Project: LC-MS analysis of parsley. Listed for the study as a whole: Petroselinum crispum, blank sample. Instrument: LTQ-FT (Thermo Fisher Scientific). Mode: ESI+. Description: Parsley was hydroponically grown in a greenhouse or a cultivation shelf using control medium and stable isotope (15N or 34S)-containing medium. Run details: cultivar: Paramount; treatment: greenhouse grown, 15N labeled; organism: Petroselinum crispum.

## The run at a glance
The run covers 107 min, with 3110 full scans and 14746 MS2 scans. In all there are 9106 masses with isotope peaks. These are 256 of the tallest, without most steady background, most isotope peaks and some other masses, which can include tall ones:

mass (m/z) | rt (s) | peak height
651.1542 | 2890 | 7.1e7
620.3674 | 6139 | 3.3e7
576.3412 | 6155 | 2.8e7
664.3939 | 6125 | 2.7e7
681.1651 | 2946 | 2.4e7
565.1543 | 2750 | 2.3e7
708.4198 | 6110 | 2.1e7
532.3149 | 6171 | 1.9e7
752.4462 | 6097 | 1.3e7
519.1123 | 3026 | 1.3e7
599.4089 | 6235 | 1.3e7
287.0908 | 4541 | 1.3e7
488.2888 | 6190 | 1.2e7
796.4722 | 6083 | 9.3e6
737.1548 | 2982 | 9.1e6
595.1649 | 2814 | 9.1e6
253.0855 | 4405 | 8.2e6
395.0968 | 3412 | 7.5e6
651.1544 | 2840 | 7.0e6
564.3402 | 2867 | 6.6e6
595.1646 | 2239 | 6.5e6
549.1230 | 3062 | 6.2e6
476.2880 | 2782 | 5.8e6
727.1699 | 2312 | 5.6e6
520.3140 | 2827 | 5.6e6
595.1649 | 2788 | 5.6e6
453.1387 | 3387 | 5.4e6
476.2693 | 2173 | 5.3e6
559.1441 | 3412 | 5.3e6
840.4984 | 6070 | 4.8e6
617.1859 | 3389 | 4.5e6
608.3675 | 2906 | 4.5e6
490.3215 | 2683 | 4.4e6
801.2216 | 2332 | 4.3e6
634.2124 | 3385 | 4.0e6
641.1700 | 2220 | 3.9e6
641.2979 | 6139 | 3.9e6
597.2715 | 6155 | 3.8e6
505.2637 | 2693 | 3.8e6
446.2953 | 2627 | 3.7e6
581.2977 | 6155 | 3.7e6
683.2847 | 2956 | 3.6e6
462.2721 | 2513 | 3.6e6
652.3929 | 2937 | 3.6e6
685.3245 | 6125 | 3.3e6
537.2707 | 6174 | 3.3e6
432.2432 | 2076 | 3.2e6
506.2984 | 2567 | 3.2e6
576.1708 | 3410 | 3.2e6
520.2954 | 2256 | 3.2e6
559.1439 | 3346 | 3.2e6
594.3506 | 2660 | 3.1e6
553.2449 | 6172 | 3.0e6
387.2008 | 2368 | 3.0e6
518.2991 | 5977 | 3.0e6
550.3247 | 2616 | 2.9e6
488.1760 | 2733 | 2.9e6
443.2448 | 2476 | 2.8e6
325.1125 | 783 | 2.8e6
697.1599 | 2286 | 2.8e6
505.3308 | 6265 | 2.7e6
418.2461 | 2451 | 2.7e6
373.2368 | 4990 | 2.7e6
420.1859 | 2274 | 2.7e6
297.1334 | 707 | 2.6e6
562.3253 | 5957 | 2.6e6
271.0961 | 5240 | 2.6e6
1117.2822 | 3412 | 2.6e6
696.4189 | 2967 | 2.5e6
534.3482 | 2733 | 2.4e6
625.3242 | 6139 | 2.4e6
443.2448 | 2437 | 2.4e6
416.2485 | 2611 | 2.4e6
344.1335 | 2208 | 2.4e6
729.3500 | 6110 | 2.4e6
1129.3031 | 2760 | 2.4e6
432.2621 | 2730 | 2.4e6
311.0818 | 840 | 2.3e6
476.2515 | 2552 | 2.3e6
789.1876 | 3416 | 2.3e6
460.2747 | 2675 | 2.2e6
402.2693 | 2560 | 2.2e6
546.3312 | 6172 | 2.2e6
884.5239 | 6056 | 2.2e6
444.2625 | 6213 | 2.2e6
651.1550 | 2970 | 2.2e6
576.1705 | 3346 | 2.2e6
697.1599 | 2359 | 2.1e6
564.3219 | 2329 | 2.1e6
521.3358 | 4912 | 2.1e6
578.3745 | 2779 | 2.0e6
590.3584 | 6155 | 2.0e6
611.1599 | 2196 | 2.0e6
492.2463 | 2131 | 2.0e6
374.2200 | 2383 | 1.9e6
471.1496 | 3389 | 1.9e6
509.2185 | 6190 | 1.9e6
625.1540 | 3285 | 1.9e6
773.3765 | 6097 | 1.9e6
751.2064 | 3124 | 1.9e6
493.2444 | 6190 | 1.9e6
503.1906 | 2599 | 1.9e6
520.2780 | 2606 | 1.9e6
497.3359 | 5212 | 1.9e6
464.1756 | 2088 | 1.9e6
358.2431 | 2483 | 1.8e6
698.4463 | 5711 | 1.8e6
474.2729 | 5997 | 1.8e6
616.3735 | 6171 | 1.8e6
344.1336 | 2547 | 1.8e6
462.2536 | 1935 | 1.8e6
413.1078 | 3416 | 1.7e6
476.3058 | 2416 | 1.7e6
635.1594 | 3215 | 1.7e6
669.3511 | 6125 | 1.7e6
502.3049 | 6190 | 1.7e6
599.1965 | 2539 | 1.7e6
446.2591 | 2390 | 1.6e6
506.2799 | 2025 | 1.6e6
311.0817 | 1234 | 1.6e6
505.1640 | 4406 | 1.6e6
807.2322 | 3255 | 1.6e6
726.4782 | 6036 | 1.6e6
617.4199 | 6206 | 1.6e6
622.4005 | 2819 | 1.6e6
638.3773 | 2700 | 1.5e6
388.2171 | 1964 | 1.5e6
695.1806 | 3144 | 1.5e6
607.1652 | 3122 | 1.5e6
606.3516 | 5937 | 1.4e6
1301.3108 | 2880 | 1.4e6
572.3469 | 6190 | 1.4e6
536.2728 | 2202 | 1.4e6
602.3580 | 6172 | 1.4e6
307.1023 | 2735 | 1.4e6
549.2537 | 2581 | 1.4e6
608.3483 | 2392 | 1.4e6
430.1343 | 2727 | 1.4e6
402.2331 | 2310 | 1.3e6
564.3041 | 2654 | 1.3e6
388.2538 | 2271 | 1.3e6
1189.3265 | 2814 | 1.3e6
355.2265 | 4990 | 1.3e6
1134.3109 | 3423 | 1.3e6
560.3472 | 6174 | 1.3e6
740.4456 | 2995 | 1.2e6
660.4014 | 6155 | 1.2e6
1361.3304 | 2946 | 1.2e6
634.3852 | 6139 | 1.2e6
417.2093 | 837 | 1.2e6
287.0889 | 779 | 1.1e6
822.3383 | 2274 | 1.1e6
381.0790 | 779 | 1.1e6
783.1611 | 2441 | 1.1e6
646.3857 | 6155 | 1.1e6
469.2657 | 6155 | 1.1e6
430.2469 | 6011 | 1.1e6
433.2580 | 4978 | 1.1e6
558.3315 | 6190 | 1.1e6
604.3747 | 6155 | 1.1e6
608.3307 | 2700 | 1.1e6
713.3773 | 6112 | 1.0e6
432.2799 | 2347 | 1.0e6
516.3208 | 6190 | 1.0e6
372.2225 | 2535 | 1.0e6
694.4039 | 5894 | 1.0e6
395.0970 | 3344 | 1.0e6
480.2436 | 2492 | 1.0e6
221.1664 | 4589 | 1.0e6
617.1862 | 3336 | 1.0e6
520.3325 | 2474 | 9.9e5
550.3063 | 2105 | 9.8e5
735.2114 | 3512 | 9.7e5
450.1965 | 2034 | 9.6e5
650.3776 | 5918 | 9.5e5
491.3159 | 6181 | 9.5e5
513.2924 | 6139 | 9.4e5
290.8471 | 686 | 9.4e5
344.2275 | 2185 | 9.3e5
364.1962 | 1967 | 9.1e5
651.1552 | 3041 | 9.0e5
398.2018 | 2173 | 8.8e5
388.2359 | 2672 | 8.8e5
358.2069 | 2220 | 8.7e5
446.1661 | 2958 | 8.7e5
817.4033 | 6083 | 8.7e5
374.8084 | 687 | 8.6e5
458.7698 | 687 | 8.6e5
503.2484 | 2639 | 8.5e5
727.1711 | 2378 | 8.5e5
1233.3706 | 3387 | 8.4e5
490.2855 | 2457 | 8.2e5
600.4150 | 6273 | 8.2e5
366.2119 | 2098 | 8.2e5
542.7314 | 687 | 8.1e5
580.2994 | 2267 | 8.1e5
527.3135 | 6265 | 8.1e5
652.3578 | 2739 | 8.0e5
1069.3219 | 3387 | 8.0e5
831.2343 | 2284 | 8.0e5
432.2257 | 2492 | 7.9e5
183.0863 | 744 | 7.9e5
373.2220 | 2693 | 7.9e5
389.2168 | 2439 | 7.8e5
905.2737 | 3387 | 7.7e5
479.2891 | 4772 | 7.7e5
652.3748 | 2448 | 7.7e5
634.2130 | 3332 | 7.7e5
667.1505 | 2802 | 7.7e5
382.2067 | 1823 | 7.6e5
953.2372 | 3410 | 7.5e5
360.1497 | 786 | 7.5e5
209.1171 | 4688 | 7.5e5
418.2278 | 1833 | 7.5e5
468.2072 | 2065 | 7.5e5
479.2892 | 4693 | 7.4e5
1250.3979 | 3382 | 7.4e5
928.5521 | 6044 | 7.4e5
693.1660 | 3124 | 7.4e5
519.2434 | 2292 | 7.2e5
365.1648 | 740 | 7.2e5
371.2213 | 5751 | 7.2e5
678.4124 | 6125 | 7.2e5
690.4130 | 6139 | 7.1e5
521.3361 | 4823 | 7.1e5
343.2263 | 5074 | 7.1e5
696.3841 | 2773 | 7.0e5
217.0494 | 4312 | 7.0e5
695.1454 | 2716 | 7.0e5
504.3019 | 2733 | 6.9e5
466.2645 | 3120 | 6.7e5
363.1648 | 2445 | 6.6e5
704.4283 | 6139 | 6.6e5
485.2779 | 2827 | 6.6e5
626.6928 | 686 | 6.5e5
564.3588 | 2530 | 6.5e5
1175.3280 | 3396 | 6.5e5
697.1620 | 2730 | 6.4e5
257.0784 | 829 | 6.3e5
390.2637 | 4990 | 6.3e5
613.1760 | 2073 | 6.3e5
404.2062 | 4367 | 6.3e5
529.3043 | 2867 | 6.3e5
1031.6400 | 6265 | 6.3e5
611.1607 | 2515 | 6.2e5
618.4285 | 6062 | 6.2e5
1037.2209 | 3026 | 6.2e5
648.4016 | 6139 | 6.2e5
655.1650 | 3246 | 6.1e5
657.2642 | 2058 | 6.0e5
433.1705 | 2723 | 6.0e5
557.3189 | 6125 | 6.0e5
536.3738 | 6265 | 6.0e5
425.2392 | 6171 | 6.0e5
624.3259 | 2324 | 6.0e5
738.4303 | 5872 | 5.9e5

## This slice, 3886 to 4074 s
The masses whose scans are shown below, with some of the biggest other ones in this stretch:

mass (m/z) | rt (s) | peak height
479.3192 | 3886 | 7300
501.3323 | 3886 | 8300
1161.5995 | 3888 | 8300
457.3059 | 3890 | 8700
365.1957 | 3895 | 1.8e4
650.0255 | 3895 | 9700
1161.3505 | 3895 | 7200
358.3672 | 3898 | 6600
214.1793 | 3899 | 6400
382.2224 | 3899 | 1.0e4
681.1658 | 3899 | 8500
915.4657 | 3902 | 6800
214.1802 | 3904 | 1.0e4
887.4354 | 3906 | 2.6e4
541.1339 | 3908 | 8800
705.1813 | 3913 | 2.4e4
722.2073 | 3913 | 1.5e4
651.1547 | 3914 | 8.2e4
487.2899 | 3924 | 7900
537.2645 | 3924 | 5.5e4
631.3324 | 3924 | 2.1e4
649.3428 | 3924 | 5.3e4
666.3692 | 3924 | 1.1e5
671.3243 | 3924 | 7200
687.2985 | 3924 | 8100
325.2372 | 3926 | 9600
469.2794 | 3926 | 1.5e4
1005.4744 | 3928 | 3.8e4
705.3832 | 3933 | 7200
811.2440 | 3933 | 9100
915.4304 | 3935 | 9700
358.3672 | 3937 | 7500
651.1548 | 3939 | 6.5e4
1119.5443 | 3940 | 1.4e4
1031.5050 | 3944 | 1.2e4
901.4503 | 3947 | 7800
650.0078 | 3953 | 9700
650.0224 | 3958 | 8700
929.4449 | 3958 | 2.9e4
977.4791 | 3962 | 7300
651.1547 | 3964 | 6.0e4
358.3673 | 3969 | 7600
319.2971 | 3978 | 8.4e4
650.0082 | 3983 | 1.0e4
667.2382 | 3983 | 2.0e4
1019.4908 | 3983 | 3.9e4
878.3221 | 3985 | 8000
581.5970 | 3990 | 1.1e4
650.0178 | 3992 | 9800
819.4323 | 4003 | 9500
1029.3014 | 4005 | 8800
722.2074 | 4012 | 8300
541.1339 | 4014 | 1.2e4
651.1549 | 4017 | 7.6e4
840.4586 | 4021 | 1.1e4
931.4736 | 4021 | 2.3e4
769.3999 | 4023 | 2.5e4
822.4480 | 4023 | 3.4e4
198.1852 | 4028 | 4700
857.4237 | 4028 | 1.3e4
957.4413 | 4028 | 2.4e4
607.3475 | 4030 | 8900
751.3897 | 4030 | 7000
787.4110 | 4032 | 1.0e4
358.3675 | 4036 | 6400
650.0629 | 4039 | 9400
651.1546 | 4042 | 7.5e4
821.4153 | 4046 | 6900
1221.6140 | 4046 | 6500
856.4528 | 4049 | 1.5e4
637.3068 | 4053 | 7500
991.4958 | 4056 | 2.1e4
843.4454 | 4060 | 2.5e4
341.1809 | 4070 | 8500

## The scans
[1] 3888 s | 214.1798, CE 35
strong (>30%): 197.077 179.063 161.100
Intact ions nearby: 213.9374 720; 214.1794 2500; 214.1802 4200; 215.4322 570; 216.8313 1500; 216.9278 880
Best ion formula, uncertain: C12H24NO2+. This scan alone may not settle the call. Some main peaks are unassigned, so the spectrum may be mixed.

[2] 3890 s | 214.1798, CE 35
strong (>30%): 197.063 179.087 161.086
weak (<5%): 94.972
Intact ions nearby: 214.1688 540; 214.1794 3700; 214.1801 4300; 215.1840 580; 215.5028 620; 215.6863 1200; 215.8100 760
Best ion formula, uncertain: C12H24NO2+. This scan alone may not settle the call. Some main peaks are unassigned, so the spectrum may be mixed.

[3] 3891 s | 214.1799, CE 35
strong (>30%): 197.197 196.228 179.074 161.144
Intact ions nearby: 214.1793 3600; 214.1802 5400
Best ion formula, uncertain: C12H24NO2+. This scan alone may not settle the call. Some main peaks are unassigned, so the spectrum may be mixed.

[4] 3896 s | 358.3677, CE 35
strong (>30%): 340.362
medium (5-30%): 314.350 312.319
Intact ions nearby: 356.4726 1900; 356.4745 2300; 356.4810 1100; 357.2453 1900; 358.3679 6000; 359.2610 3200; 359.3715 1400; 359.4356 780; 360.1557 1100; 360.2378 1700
The ion is C22H48NO2+.

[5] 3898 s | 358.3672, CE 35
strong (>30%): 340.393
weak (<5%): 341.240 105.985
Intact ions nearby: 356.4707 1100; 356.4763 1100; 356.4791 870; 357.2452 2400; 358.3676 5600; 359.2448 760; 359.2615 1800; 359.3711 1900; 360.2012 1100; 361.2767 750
The ion is C22H48NO2+. This scan alone may not settle the call. Some main peaks are unassigned, so the spectrum may be mixed.

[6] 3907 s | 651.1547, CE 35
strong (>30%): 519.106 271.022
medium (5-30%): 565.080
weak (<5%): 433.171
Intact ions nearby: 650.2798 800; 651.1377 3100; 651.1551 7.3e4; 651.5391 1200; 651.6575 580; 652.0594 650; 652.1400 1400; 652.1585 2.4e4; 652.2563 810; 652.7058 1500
Ranked ion formulas (unconfirmed): C33H33O10P2+ 0.10.

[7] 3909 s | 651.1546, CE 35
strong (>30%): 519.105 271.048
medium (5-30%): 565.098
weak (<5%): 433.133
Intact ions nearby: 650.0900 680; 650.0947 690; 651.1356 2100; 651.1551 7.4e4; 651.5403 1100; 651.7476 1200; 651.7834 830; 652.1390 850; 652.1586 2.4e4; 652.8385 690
Ranked ion formulas (unconfirmed): C23H32N4O16P+ 0.11.

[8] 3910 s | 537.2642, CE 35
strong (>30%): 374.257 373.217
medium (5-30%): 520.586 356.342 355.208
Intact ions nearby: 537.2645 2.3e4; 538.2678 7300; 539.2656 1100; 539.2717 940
Ranked ion formulas (unconfirmed): C27H46KO6S+ 0.17.

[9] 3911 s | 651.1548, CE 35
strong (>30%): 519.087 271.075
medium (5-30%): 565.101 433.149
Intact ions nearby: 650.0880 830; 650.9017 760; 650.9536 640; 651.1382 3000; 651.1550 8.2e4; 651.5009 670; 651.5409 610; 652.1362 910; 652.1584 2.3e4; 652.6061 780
Ranked ion formulas (unconfirmed): C21H37N2O17P2+ 0.18.

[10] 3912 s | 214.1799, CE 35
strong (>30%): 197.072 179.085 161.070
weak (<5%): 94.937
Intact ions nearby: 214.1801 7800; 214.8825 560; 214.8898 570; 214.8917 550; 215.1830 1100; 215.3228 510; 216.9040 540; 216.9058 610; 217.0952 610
Best ion formula, uncertain: C12H24NO2+. This scan alone may not settle the call. Some main peaks are unassigned, so the spectrum may be mixed.

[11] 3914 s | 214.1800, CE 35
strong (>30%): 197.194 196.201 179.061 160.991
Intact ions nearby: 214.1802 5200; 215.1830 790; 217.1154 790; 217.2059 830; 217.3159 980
Best ion formula, uncertain: C12H24NO2+. Some main peaks are unassigned, so the spectrum may be mixed.

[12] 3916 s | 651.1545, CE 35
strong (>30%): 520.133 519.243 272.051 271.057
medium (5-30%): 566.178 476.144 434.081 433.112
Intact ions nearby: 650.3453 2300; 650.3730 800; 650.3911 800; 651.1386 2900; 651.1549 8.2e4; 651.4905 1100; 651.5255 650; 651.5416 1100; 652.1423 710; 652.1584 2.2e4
Ranked ion formulas (unconfirmed): C35H33FKN2O3S2+ 0.09.

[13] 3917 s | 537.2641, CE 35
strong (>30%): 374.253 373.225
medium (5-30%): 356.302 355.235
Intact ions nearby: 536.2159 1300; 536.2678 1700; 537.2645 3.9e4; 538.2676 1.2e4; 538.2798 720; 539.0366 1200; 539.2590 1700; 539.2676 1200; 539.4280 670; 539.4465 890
Ranked ion formulas (unconfirmed): C26H42N4O4PS+ 0.32.

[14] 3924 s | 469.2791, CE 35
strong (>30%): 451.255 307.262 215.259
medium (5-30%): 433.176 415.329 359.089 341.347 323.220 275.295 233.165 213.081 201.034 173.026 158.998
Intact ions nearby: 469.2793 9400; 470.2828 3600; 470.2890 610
Precursor loses C6H10O4 to 323.220.

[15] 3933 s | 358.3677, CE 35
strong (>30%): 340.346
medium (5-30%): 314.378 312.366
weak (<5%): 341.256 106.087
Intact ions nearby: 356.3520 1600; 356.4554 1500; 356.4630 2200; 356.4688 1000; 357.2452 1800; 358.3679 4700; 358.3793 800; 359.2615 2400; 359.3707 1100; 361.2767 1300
Best ion formula, uncertain: C22H48NO2+. Some main peaks are unassigned, so the spectrum may be mixed.

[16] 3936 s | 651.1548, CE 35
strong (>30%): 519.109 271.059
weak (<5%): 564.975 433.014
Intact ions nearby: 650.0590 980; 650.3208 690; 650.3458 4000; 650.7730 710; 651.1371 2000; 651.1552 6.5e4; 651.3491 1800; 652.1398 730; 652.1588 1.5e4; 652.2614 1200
Ranked ion formulas (unconfirmed): C23H32N4O16P+ 0.17.

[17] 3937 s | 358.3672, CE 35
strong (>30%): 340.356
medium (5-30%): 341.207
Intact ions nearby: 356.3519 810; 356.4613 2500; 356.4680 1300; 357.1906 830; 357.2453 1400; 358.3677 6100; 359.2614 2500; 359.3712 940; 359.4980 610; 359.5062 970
Best ion formula, uncertain: C22H48NO2+. This scan alone may not settle the call.

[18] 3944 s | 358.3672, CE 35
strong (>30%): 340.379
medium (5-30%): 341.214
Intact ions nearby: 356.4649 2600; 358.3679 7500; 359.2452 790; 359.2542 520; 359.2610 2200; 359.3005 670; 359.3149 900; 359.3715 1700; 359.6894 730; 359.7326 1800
Best ion formula, uncertain: C22H48NO2+. Some main peaks are unassigned, so the spectrum may be mixed.

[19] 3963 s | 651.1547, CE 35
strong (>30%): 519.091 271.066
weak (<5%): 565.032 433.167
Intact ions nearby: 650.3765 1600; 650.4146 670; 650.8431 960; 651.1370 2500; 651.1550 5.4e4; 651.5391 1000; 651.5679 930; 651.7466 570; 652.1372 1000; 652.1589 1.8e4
Level 4: C29H30O17 | [M+H]+.
Peak assignments: 271.066: C8H15O10+; 433.167: C26H25O6+; 519.091: C27H19O11+

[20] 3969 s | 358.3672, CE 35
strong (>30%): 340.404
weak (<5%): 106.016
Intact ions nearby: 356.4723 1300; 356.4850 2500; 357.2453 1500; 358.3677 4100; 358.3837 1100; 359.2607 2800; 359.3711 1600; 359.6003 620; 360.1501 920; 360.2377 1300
Best ion formula, uncertain: C22H48NO2+. Some main peaks are unassigned, so the spectrum may be mixed.

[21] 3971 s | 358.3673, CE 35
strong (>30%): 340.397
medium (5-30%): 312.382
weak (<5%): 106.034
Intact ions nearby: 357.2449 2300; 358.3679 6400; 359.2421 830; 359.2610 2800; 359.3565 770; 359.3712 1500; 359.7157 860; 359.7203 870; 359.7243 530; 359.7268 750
Best ion formula, uncertain: C22H48NO2+. This scan alone may not settle the call. Some main peaks are unassigned, so the spectrum may be mixed.

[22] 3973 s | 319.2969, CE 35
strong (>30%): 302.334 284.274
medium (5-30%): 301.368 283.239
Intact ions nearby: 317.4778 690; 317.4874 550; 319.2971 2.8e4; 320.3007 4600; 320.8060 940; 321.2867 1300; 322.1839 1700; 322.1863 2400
Best ion formula, uncertain: C20H40NaO+. Some main peaks are unassigned, so the spectrum may be mixed.

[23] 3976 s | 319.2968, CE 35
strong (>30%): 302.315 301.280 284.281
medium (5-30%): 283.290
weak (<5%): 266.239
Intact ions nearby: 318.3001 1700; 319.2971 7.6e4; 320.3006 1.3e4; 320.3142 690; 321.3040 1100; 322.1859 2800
Best ion formula, uncertain: C20H40NaO+. Some main peaks are unassigned, so the spectrum may be mixed.

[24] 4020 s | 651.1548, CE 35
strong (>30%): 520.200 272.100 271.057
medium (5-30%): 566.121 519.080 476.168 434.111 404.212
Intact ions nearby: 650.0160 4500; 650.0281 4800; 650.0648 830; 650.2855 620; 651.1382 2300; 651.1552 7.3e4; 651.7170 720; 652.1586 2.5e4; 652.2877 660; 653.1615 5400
The ion is C29H31O17+. This scan alone may not settle the call. Some main peaks are unassigned, so the spectrum may be mixed.

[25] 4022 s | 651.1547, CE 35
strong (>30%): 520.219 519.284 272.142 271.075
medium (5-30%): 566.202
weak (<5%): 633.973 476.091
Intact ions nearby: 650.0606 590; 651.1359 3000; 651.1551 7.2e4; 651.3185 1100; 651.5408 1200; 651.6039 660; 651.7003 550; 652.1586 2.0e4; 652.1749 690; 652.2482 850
The ion is C29H31O17+. This scan alone may not settle the call.

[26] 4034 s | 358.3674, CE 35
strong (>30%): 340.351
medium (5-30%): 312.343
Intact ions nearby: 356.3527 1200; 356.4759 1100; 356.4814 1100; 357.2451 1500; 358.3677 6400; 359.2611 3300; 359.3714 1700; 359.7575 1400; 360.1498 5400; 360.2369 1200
Best ion formula, uncertain: C22H48NO2+. This scan alone may not settle the call. Some main peaks are unassigned, so the spectrum may be mixed.

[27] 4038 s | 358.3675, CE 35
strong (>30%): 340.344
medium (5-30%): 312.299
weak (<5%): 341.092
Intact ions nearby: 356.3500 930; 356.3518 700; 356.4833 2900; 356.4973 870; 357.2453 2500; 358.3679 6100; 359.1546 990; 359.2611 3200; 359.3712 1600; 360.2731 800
Best ion formula, uncertain: C22H48NO2+. Some main peaks are unassigned, so the spectrum may be mixed.

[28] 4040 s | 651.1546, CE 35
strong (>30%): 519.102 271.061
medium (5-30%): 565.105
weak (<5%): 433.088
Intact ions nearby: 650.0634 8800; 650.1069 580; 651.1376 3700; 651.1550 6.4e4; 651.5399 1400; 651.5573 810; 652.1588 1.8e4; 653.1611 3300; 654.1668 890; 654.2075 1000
Ranked ion formulas (unconfirmed): C23H32N4O16P+ 0.13.

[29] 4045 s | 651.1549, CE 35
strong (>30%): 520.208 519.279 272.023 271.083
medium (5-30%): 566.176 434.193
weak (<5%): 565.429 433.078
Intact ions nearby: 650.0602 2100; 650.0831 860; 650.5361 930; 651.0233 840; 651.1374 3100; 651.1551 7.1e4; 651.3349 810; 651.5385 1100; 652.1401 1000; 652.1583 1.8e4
The ion is C29H31O17+. This scan alone may not settle the call.

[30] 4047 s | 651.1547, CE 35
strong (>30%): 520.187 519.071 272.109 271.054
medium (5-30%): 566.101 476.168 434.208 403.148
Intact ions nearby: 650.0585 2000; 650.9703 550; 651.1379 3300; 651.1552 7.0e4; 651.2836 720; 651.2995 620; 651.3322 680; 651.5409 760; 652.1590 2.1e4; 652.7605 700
The ion is C29H31O17+. This scan alone may not settle the call.

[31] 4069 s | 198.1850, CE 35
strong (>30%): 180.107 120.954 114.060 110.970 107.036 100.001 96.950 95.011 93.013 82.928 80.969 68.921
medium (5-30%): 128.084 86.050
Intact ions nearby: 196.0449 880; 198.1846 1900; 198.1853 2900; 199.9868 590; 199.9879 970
Best ion formula, uncertain: C12H24NO+. Some main peaks are unassigned, so the spectrum may be mixed.

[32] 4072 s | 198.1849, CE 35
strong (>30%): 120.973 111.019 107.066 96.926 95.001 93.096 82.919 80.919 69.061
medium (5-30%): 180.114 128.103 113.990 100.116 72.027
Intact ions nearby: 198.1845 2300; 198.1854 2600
No confident match or formula.

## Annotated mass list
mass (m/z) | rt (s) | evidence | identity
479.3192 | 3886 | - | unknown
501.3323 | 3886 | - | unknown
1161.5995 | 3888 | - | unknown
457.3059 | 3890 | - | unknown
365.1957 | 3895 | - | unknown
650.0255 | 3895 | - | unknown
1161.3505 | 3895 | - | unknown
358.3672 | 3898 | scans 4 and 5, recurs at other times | probably C22H48NO2+ (perhaps background, or a peak's tail)
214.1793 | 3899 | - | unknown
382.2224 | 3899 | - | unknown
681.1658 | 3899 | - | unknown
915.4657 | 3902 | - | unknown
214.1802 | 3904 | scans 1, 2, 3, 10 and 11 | tentatively C12H24NO2+ (the spectrum may be mixed)
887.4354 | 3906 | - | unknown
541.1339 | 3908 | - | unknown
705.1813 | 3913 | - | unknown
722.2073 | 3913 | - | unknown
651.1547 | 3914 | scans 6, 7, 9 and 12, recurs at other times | unknown (perhaps background, or a peak's tail)
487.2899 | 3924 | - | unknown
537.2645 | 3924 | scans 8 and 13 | unknown
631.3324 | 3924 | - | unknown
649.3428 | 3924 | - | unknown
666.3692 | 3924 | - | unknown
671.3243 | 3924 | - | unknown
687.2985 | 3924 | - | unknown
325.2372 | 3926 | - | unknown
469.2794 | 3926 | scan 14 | unknown
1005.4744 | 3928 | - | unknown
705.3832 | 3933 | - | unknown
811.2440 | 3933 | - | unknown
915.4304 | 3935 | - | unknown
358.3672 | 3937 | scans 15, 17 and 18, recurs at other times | tentatively C22H48NO2+ (the spectrum may be mixed) (perhaps background, or a peak's tail)
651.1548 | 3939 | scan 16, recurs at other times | unknown (perhaps background, or a peak's tail)
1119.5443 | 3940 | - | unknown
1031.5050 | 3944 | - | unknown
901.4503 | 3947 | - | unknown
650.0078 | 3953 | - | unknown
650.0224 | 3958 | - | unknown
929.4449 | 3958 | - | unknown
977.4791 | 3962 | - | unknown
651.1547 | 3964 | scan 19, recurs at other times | probably C29H30O17 [M+H]+ (perhaps background, or a peak's tail)
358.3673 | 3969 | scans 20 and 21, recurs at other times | tentatively C22H48NO2+ (the spectrum may be mixed) (perhaps background, or a peak's tail)
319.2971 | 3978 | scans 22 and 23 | tentatively C20H40NaO+ (the spectrum may be mixed)
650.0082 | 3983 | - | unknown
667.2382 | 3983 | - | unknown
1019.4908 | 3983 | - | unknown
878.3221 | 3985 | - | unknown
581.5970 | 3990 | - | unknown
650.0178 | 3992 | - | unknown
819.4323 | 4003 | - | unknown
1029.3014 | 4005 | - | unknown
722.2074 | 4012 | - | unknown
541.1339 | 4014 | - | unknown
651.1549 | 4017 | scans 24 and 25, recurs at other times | probably C29H31O17+ (the spectrum may be mixed) (perhaps background, or a peak's tail)
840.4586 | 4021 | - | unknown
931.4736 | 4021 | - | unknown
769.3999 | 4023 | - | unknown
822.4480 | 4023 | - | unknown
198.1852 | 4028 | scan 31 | tentatively C12H24NO+ (the spectrum may be mixed)
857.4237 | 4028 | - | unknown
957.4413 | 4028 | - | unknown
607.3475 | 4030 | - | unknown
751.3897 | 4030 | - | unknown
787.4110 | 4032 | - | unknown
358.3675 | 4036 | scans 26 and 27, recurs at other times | tentatively C22H48NO2+ (the spectrum may be mixed) (perhaps background, or a peak's tail)
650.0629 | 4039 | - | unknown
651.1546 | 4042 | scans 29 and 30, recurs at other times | probably C29H31O17+ (perhaps background, or a peak's tail)
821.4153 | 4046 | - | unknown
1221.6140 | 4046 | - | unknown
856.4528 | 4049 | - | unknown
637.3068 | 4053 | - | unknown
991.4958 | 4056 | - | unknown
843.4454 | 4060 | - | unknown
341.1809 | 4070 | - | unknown